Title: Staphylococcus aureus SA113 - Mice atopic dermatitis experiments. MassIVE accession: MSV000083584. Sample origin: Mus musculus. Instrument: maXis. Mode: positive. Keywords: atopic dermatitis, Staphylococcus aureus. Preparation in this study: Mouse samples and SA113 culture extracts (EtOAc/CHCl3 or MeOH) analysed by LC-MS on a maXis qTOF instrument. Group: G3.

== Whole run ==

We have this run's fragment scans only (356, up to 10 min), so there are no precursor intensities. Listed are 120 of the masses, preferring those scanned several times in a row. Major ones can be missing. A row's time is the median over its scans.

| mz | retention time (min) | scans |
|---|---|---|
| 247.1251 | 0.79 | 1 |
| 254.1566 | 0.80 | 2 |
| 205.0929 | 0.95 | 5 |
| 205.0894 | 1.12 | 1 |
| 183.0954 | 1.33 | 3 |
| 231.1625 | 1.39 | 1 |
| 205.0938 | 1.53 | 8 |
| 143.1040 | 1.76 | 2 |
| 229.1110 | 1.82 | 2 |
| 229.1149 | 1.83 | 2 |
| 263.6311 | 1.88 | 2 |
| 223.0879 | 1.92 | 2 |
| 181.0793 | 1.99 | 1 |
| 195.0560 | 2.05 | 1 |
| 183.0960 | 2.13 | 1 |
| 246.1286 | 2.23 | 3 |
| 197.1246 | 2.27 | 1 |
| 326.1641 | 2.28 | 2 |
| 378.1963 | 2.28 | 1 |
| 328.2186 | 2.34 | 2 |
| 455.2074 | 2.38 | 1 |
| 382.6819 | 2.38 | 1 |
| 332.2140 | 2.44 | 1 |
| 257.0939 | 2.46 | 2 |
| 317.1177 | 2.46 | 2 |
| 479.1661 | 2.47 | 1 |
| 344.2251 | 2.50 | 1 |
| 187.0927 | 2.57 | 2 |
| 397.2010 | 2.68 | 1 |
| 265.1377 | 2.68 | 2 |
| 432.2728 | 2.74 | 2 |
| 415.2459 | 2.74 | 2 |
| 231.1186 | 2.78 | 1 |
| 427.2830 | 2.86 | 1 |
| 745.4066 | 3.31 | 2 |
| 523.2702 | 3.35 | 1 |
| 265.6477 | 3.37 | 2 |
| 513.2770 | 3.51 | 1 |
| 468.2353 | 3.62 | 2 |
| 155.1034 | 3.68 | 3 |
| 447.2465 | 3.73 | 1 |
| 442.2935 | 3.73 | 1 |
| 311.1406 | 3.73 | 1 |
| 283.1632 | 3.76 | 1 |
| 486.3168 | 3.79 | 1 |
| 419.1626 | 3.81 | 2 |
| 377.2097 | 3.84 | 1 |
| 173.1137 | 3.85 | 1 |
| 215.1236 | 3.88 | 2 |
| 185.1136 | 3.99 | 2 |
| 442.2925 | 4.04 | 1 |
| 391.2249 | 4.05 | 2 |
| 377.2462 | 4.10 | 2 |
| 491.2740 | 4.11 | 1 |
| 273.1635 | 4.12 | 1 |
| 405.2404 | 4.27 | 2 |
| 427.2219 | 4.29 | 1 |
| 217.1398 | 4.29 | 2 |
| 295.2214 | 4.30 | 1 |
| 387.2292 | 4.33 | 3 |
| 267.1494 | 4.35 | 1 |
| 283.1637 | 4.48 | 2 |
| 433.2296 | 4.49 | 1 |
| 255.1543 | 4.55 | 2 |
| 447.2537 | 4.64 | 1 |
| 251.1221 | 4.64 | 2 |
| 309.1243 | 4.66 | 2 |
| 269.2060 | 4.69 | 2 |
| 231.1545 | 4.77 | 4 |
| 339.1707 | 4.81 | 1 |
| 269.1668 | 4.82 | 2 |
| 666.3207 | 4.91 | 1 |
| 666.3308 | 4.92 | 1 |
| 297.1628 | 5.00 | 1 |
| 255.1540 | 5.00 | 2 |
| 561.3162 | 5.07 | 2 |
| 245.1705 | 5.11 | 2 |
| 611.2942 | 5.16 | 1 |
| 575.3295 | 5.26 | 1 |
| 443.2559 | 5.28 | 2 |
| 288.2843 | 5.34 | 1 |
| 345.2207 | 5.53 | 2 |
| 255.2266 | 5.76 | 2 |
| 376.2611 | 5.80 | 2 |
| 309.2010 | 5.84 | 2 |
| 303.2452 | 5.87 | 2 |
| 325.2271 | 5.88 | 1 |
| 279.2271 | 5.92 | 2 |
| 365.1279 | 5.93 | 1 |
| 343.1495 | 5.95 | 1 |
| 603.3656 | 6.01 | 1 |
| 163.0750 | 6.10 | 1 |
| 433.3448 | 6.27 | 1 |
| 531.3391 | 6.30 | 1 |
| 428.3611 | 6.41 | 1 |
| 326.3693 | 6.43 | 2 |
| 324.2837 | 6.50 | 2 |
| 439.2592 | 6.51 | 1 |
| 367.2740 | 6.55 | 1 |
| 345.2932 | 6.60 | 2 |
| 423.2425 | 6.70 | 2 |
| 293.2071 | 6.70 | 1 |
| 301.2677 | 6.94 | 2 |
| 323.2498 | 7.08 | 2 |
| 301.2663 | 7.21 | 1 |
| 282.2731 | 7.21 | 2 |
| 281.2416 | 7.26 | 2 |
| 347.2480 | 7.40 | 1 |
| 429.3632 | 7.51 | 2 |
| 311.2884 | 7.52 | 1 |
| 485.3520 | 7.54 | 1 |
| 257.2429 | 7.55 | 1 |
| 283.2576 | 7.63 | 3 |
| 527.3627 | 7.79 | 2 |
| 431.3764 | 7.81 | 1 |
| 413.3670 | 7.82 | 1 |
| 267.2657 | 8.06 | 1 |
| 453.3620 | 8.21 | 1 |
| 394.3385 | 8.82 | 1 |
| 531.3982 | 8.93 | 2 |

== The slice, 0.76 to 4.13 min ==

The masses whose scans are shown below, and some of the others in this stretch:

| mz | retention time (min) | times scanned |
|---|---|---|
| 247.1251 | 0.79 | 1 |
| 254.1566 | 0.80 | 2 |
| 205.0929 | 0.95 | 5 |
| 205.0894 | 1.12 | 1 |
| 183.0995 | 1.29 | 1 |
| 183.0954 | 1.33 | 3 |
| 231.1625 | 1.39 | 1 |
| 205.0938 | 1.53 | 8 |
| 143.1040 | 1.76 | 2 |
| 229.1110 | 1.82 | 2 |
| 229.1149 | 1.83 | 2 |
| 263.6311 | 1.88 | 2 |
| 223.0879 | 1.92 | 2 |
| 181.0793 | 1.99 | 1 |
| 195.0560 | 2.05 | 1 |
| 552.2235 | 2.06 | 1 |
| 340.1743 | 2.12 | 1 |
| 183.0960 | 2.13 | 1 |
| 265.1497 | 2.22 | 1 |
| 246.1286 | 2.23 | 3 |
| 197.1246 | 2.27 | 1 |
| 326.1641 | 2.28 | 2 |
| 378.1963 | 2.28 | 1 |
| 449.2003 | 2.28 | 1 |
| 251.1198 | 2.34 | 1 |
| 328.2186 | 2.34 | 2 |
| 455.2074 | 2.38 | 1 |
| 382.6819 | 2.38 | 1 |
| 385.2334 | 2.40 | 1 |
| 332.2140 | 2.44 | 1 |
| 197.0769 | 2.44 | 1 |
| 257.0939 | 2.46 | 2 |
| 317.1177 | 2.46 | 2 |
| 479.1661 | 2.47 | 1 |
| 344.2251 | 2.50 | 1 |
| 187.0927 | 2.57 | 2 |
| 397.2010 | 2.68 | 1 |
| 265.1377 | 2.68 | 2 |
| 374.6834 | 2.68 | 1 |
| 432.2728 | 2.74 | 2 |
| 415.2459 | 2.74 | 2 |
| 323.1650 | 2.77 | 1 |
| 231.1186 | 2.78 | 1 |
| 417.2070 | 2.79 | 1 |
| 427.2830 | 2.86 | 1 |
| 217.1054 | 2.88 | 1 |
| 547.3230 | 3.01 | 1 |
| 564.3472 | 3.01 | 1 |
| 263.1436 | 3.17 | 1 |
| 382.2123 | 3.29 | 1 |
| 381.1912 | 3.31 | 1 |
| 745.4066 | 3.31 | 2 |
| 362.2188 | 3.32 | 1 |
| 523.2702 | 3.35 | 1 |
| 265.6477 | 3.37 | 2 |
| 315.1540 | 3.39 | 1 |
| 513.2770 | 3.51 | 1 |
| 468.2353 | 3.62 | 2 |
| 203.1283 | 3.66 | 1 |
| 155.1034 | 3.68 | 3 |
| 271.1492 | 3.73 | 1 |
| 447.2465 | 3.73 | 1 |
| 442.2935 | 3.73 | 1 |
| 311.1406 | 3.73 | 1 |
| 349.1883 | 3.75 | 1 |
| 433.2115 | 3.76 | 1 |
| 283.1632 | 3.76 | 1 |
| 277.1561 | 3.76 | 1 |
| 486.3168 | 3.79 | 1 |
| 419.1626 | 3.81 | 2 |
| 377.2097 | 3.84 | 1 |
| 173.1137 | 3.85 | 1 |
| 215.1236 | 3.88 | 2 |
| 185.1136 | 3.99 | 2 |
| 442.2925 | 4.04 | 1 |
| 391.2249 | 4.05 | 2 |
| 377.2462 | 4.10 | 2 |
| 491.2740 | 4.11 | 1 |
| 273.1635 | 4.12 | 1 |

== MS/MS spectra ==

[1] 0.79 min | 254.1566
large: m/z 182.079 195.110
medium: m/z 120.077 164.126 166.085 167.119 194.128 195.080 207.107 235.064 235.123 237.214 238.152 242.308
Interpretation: Best ion formula, uncertain: C11H20N5O2+. A better scan would help confirm this. Estimated probability 0.75.
Annotated peaks: 120.077 = C3H10N3O2+; 167.119 = C9H15N2O+; 194.128 = C10H16N3O+
Structure candidates for C11H19N5O2 [M+H]+, most likely first: Verpacamide A, NC(N)=NCCCC1NC(=O)C2CCCN2C1=O: 0.37; other: 0.63

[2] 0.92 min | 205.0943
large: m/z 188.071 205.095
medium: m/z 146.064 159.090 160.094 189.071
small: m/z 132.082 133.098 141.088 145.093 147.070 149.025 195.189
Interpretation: Tentatively Tryptophan, NC(Cc1c[nH]c2ccccc12)C(=O)O (C11H12N2O2, [M+H]+). A better scan would help confirm this. Estimated probability 0.67.
Annotated peaks: 132.082 = C9H10N+; 188.071 = C11H10NO2+; 205.095 = C11H13N2O2+ precursor
Structure candidates for C11H12N2O2 [M+H]+, most likely first: Tryptophan, NC(Cc1c[nH]c2ccccc12)C(=O)O: 0.67; other: 0.33

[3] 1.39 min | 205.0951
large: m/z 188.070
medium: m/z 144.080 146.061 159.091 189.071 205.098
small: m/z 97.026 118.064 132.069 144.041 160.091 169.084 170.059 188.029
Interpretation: Tentatively Tryptophan, NC(Cc1c[nH]c2ccccc12)C(=O)O (C11H12N2O2, [M+H]+). Estimated probability 0.68. Likely class: Indoles and derivatives.
Annotated peaks: 118.064 = C8H8N+; 144.080 = C10H10N+; 146.061 = C9H8NO+; 159.091 = C10H11N2+; 188.070 = C11H10NO2+; 205.098 = C11H13N2O2+ precursor
Structure candidates for C11H12N2O2 [M+H]+, most likely first: Tryptophan, NC(Cc1c[nH]c2ccccc12)C(=O)O: 0.68; other: 0.32

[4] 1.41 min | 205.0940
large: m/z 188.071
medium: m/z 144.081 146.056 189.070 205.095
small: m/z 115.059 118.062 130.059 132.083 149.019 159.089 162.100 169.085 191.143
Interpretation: Tentatively Tryptophan, NC(Cc1c[nH]c2ccccc12)C(=O)O (C11H12N2O2, [M+H]+). Estimated probability 0.68. Likely class: Indoles and derivatives.
Annotated peaks: 144.081 = C10H10N+; 188.071 = C11H10NO2+
Structure candidates for C11H12N2O2 [M+H]+, most likely first: Tryptophan, NC(Cc1c[nH]c2ccccc12)C(=O)O: 0.68; other: 0.32

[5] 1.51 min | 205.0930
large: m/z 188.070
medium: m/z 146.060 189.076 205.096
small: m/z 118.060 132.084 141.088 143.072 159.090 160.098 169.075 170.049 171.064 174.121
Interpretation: Likely formula C11H12N2O2 ([M+H]+, ion C11H13N2O2+). Estimated probability 0.81.
Annotated peaks: 146.060 = C9H8NO+; 159.090 = C10H11N2+; 188.070 = C11H10NO2+; 205.096 = C11H13N2O2+ precursor
Structure candidates for C11H12N2O2 [M+H]+, most likely first: 2-(1H-indol-3-ylmethylamino)acetic acid, O=C(O)CNCc1c[nH]c2ccccc12: 0.13; Tryptophan, NC(Cc1c[nH]c2ccccc12)C(=O)O: 0.05; other: 0.82

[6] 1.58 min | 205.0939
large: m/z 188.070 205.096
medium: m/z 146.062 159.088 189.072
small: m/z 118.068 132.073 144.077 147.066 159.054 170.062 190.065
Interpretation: Tentatively Tryptophan, NC(Cc1c[nH]c2ccccc12)C(=O)O (C11H12N2O2, [M+H]+). Estimated probability 0.67. Likely class: Indoles and derivatives.
Annotated peaks: 146.062 = C9H8NO+; 170.062 = C11H8NO+; 188.070 = C11H10NO2+; 205.096 = C11H13N2O2+ precursor
Structure candidates for C11H12N2O2 [M+H]+, most likely first: Tryptophan, NC(Cc1c[nH]c2ccccc12)C(=O)O: 0.67; other: 0.33

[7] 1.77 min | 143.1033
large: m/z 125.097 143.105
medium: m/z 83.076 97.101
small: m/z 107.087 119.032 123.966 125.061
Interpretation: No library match. No confident formula.

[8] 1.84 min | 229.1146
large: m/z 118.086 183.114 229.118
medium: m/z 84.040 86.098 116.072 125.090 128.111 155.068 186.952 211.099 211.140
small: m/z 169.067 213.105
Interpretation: Likely formula C10H16N2O4 ([M+H]+, ion C10H17N2O4+). Estimated probability 0.84. Likely class: Carboxylic acids and derivatives. A better scan would help confirm this.
Annotated peaks: 86.098 = C5H12N+; 116.072 = C5H10NO2+; 118.086 = C5H12NO2+; 183.114 = C9H15N2O2+; 229.118 = C10H17N2O4+ precursor
Structure candidates for C10H16N2O4 [M+H]+, most likely first: Pyroglutamylvaline, CC(C)C(NC(=O)C1CCC(=O)N1)C(=O)O: 0.26; 3-(3,6-dioxo-5-propan-2-ylpiperazin-2-yl)propanoic acid, CC(C)C1NC(=O)C(CCC(=O)O)NC1=O: 0.09; other: 0.65

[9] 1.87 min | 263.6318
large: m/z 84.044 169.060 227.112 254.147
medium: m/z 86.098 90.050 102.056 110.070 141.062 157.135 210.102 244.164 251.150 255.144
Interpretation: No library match. No confident formula.

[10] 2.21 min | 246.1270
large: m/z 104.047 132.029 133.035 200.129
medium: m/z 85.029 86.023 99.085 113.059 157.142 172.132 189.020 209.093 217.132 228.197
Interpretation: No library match. No confident formula. Fragments with one fitting formula: 86.023 C3H4NO2+, 85.029 C4H5O2+.

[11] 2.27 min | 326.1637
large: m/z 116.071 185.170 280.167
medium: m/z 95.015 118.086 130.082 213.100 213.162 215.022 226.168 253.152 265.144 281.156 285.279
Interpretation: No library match. No confident formula. Fragments with one fitting formula: 118.086 C5H12NO2+, 116.071 C5H10NO2+.

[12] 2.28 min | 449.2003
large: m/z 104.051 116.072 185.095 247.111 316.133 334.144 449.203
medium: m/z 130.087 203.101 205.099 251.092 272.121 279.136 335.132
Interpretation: Likely formula C18H32N4O7S ([M+H]+, ion C18H33N4O7S+). A better scan would help confirm this. Estimated probability 0.83.
Annotated peaks: 104.051 = C7H6N+; 116.072 = C5H10NO2+; 130.087 = C6H12NO2+; 203.101 = C8H15N2O4+; 205.099 = C11H13N2O2+; 247.111 = C10H19N2O3S+; 251.092 = C13H15O5+; 272.121 = C15H18N3S+; 449.203 = C18H33N4O7S+ precursor
Structure candidates for C18H32N4O7S [M+H]+, most likely first: CSCCC(NC(=O)C(NC(=O)C(N)C(C)O)C(C)O)C(=O)N1CCCC1C(=O)O: 0.31; other: 0.69

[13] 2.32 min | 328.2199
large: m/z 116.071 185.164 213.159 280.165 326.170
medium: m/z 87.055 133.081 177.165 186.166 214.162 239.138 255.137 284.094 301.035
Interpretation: Likely formula C16H29N3O4 ([M+H]+, ion C16H30N3O4+). Estimated probability 0.79. Likely class: Carboxylic acids and derivatives.
Annotated peaks: 87.055 = C3H7N2O+; 116.071 = C5H10NO2+; 177.165 = C13H21+; 185.164 = C10H21N2O+; 213.159 = C11H21N2O2+; 239.138 = C12H19N2O3+; 255.137 = C12H19N2O4+; 280.165 = C14H22N3O3+
Structure candidates for C16H29N3O4 [M+H]+, most likely first: Ile-Val-Pro, CCC(C)C(N)C(=O)NC(C(=O)N1CCCC1C(=O)O)C(C)C: 0.16; Leu-Val-Pro, CC(C)CC(N)C(=O)NC(C(=O)N1CCCC1C(=O)O)C(C)C: 0.14; Val-Leu-Pro, CC(C)CC(NC(=O)C(N)C(C)C)C(=O)N1CCCC1C(=O)O: 0.13; Val-Ile-Pro, CCC(C)C(NC(=O)C(N)C(C)C)C(=O)N1CCCC1C(=O)O: 0.10; other: 0.47

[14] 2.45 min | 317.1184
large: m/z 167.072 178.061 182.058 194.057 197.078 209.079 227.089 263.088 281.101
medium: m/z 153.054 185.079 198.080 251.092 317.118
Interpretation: Ion formula C14H21O8+; adduct and structure open. Possibly formed in the source.

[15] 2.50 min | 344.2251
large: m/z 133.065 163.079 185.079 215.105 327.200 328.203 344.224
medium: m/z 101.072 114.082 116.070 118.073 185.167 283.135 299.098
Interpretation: Ion formula C14H34NO8+; adduct and structure open. A better scan would help confirm this. Some main peaks are unassigned, so the spectrum may be mixed.

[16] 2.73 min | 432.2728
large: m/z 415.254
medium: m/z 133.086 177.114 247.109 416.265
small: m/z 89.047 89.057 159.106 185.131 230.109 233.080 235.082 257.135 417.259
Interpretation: Tentatively Nonaethylene glycol, OCCOCCOCCOCCOCCOCCOCCOCCOCCO (C18H38O10, [M+NH4]+). Estimated probability 0.62.
Annotated peaks: 133.086 = C6H13O3+; 177.114 = C8H17O4+; 415.254 = C18H39O10+
Structure candidates for C18H38O10 [M+NH4]+, most likely first: Nonaethylene glycol, OCCOCCOCCOCCOCCOCCOCCOCCOCCO: 0.62; other: 0.38

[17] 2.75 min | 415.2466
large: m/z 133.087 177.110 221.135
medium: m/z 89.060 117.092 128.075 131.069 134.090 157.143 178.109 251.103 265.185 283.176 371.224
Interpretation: Comes out with scan 16, and the two masses fit one molecule, C18H38O10, as [M+NH4]+ there and [M+H]+ here. That would make the ion C18H39O10+.

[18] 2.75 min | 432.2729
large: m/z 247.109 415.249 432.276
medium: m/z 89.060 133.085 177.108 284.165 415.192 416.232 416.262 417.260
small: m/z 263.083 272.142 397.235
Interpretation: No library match. No confident formula. Neutral losses: NH3 to 415.249. Fragments with one fitting formula: 89.060 C4H9O2+.

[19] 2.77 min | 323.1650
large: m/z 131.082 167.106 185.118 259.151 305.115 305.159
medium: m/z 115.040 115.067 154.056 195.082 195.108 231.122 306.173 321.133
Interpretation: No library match. No confident formula. Neutral losses: H2O to 305.159, CH2O2 + H2O to 259.151.

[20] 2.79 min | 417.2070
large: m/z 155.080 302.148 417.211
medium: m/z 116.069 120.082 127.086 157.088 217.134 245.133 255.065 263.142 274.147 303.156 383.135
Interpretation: Likely formula C21H28N4O5 ([M+H]+, ion C21H29N4O5+). A better scan would help confirm this. Estimated probability 0.76.
Annotated peaks: 120.082 = C8H10N+; 127.086 = C6H11N2O+; 217.134 = C13H17N2O+; 245.133 = C19H17+; 255.065 = C15H11O4+; 302.148 = C16H20N3O3+; 417.211 = C21H29N4O5+ precursor
Structure candidates for C21H28N4O5 [M+H]+, most likely first: NCC(=O)N1CCCC1C(=O)NC(Cc1ccccc1)C(=O)N1CCCC1C(=O)O (in silico): 0.11; other: 0.89

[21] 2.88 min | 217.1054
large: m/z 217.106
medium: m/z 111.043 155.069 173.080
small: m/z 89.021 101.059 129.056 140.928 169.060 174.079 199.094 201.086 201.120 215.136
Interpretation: Best ion formula, uncertain: C10H17O5+. Estimated probability 0.66.
Annotated peaks: 101.059 = C5H9O2+; 111.043 = C6H7O2+; 129.056 = C6H9O3+; 155.069 = C8H11O3+; 173.080 = C8H13O4+; 217.106 = C10H17O5+ precursor
Structure candidates, most likely first: 6-[2-(2-hydroxyethoxy)ethoxy]-6-oxohexanoic acid, O=C(O)CCCCC(=O)OCCOCCO as [M+H-H2O]+: 0.09; Lactone G (AA-DEG), O=C1CCCCC(=O)OCCOCCO1 as [M+H]+: 0.05; other: 0.86

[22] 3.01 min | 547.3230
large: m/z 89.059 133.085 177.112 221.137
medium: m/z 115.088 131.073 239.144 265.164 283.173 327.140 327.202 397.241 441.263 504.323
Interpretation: Best ion formula, uncertain: C24H51O13+. Another ion of the same compound would help confirm this. Estimated probability 0.83.
Annotated peaks: 89.059 = C4H9O2+; 133.085 = C6H13O3+; 177.112 = C8H17O4+; 221.137 = C10H21O5+; 239.144 = C17H19O+; 265.164 = C12H25O6+; 283.173 = C12H27O7+; 327.202 = C14H31O8+; 397.241 = C18H37O9+

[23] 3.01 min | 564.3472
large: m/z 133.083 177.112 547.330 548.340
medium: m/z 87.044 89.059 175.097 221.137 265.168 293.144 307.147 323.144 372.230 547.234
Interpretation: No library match. No confident formula. Fragments with one fitting formula: 89.059 C4H9O2+, 87.044 C4H7O2+.

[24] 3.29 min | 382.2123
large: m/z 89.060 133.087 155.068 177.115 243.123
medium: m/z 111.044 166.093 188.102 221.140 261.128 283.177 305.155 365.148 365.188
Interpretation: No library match. No confident formula. Neutral losses: NH3 to 365.188. Fragments with one fitting formula: 89.060 C4H9O2+.

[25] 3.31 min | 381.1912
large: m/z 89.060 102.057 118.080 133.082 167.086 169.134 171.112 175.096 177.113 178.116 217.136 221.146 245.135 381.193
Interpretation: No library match. No confident formula. Neutral losses: C8H13NO5 to 178.116. Fragments with one fitting formula: 102.057 C4H8NO2+, 89.060 C4H9O2+.

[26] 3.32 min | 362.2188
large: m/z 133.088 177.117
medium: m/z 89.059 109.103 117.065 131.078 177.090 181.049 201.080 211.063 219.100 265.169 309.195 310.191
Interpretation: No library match. No confident formula. Fragments with one fitting formula: 117.065 C4H9N2O2+, 109.103 C8H13+, 89.059 C4H9O2+.

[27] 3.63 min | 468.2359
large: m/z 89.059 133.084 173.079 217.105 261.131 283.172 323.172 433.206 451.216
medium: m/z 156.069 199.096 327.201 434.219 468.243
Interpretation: Likely formula C20H34O11 ([M+NH4]+, ion C20H38NO11+). A better scan would help confirm this. Estimated probability 0.74.
Annotated peaks: 89.059 = C4H9O2+; 173.079 = C8H13O4+; 199.096 = C10H15O4+; 217.105 = C10H17O5+; 323.172 = C14H27O8+; 327.201 = C14H31O8+; 433.206 = C20H33O10+; 451.216 = C20H35O11+; 468.243 = C20H38NO11+ precursor

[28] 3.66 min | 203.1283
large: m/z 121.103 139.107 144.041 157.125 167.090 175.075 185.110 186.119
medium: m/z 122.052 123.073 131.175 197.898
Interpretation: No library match. No confident formula. Neutral losses: CH2O2 to 157.125.

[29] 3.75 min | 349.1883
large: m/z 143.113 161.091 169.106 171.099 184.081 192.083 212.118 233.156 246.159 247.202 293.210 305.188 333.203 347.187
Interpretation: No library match. No confident formula. Fragments with one fitting formula: 161.091 C6H13N2O3+.

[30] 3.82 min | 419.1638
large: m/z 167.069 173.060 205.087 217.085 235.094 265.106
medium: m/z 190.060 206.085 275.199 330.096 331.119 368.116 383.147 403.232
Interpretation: [M+H]+ of C22H26O8; a weak lead is syringaresinol, COc1cc(C2OCC3C(c4cc(OC)c(O)c(OC)c4)OCC23)cc(OC)c1O or something close to it. Estimated probability 0.58.
Annotated peaks: 167.069 = C9H11O3+; 173.060 = C11H9O2+; 205.087 = C12H13O3+; 217.085 = C13H13O3+; 265.106 = C14H17O5+; 331.119 = C18H19O6+; 383.147 = C22H23O6+
Structure candidates for C22H26O8 [M+H]+, most likely first: syringaresinol, COc1cc(C2OCC3C(c4cc(OC)c(O)c(OC)c4)OCC23)cc(OC)c1O: 0.38; other: 0.62

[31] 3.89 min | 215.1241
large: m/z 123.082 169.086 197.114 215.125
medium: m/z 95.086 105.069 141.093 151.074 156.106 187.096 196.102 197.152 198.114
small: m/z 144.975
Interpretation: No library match. No confident formula. Neutral losses: H2O to 197.114, C2H4 to 187.096. Fragments with one fitting formula: 123.082 C8H11O+.

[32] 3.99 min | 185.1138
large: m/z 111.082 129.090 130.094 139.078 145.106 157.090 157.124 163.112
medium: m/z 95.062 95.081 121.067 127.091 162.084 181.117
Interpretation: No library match. No confident formula. Fragments with one fitting formula: 95.062 C5H7N2+.

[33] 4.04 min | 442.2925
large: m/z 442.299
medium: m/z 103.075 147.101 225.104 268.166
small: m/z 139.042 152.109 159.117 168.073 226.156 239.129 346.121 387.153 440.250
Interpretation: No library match. No confident formula. Fragments with one fitting formula: 152.109 C9H14NO+.

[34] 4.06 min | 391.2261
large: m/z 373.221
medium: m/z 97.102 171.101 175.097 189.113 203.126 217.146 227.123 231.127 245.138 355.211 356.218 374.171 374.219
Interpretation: Best ion formula, uncertain: C19H35O8+.
Annotated peaks: 97.102 = C7H13+; 171.101 = C9H15O3+; 175.097 = C8H15O4+; 189.113 = C9H17O4+; 203.126 = C10H19O4+; 217.146 = C11H21O4+; 245.138 = C12H21O5+; 355.211 = C19H31O6+; 373.221 = C19H33O7+

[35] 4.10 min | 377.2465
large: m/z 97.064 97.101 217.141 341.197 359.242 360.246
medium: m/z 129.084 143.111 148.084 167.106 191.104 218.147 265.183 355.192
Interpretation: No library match. No confident formula. Neutral losses: H2O to 359.242. Fragments with one fitting formula: 97.101 C7H13+.

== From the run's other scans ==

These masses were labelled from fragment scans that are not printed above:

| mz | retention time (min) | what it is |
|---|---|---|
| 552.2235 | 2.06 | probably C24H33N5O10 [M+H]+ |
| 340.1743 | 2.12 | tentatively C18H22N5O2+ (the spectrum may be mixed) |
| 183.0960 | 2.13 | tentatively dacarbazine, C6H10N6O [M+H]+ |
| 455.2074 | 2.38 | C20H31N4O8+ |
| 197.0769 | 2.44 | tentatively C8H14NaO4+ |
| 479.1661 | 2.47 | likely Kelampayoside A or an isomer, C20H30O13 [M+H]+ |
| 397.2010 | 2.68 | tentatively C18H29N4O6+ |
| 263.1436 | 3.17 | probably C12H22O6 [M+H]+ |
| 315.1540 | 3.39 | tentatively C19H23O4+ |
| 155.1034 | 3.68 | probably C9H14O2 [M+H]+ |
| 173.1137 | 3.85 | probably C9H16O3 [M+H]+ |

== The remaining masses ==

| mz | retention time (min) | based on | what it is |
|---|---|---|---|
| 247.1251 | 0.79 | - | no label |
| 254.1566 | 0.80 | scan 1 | tentatively C11H20N5O2+ |
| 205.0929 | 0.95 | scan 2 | tentatively Tryptophan, C11H12N2O2 [M+H]+ |
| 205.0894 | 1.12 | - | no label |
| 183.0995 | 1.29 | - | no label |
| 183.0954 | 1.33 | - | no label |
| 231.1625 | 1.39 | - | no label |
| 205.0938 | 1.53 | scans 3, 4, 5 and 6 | tentatively Tryptophan, C11H12N2O2 [M+H]+ |
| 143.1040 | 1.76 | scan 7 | no label |
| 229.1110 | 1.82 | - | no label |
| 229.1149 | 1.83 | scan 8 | probably C10H16N2O4 [M+H]+ |
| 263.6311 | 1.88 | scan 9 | no label |
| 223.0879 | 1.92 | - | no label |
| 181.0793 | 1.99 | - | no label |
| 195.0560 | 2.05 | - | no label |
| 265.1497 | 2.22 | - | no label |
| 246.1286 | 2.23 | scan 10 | no label |
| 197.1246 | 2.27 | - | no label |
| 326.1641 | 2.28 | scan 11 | no label |
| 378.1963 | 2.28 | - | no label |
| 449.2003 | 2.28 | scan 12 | probably C18H32N4O7S [M+H]+ |
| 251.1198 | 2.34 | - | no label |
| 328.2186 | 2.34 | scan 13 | probably C16H29N3O4 [M+H]+ |
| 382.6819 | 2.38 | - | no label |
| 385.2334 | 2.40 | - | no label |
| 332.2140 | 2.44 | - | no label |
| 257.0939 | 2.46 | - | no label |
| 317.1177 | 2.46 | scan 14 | probably C14H21O8+ |
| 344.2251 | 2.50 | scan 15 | probably C14H34NO8+ (the spectrum may be mixed) |
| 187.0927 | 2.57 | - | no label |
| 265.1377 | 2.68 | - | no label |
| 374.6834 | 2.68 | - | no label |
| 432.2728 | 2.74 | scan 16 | tentatively Nonaethylene glycol, C18H38O10 [M+NH4]+, usually a lab contaminant |
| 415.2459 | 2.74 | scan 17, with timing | probably [M+H]+ of the molecule that gives 432.2728 (tentatively Nonaethylene glycol), usually a lab contaminant |
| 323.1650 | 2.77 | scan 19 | no label |
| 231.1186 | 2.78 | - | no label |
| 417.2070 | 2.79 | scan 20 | probably C21H28N4O5 [M+H]+ |
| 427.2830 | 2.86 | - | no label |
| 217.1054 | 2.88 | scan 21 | tentatively C10H17O5+ |
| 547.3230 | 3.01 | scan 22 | tentatively C24H51O13+ |
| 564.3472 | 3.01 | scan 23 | no label |
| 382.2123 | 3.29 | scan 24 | no label |
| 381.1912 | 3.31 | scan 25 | no label |
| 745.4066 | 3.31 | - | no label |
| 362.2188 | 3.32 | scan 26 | no label |
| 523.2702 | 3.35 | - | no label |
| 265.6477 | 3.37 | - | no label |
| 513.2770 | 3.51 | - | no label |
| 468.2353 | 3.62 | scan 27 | probably C20H34O11 [M+NH4]+ |
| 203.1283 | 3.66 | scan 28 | no label |
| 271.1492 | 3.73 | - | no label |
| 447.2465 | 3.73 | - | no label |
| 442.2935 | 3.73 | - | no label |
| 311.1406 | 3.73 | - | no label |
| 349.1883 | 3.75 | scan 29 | no label |
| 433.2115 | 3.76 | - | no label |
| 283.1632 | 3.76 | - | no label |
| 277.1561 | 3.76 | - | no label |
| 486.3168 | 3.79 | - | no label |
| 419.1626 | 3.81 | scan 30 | tentatively syringaresinol or an isomer, C22H26O8 [M+H]+ |
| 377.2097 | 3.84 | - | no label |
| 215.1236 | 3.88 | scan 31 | no label |
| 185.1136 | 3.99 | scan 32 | no label |
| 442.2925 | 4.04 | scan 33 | no label |
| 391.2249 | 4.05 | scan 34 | tentatively C19H35O8+ |
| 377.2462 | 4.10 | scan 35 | no label |
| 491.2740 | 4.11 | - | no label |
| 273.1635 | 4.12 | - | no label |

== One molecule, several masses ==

- At 2.74 min, 2 masses probably come from one molecule, tentatively Nonaethylene glycol (C18H38O10), usually a lab contaminant: 432.2728 [M+NH4]+ and 415.2459 [M+H]+.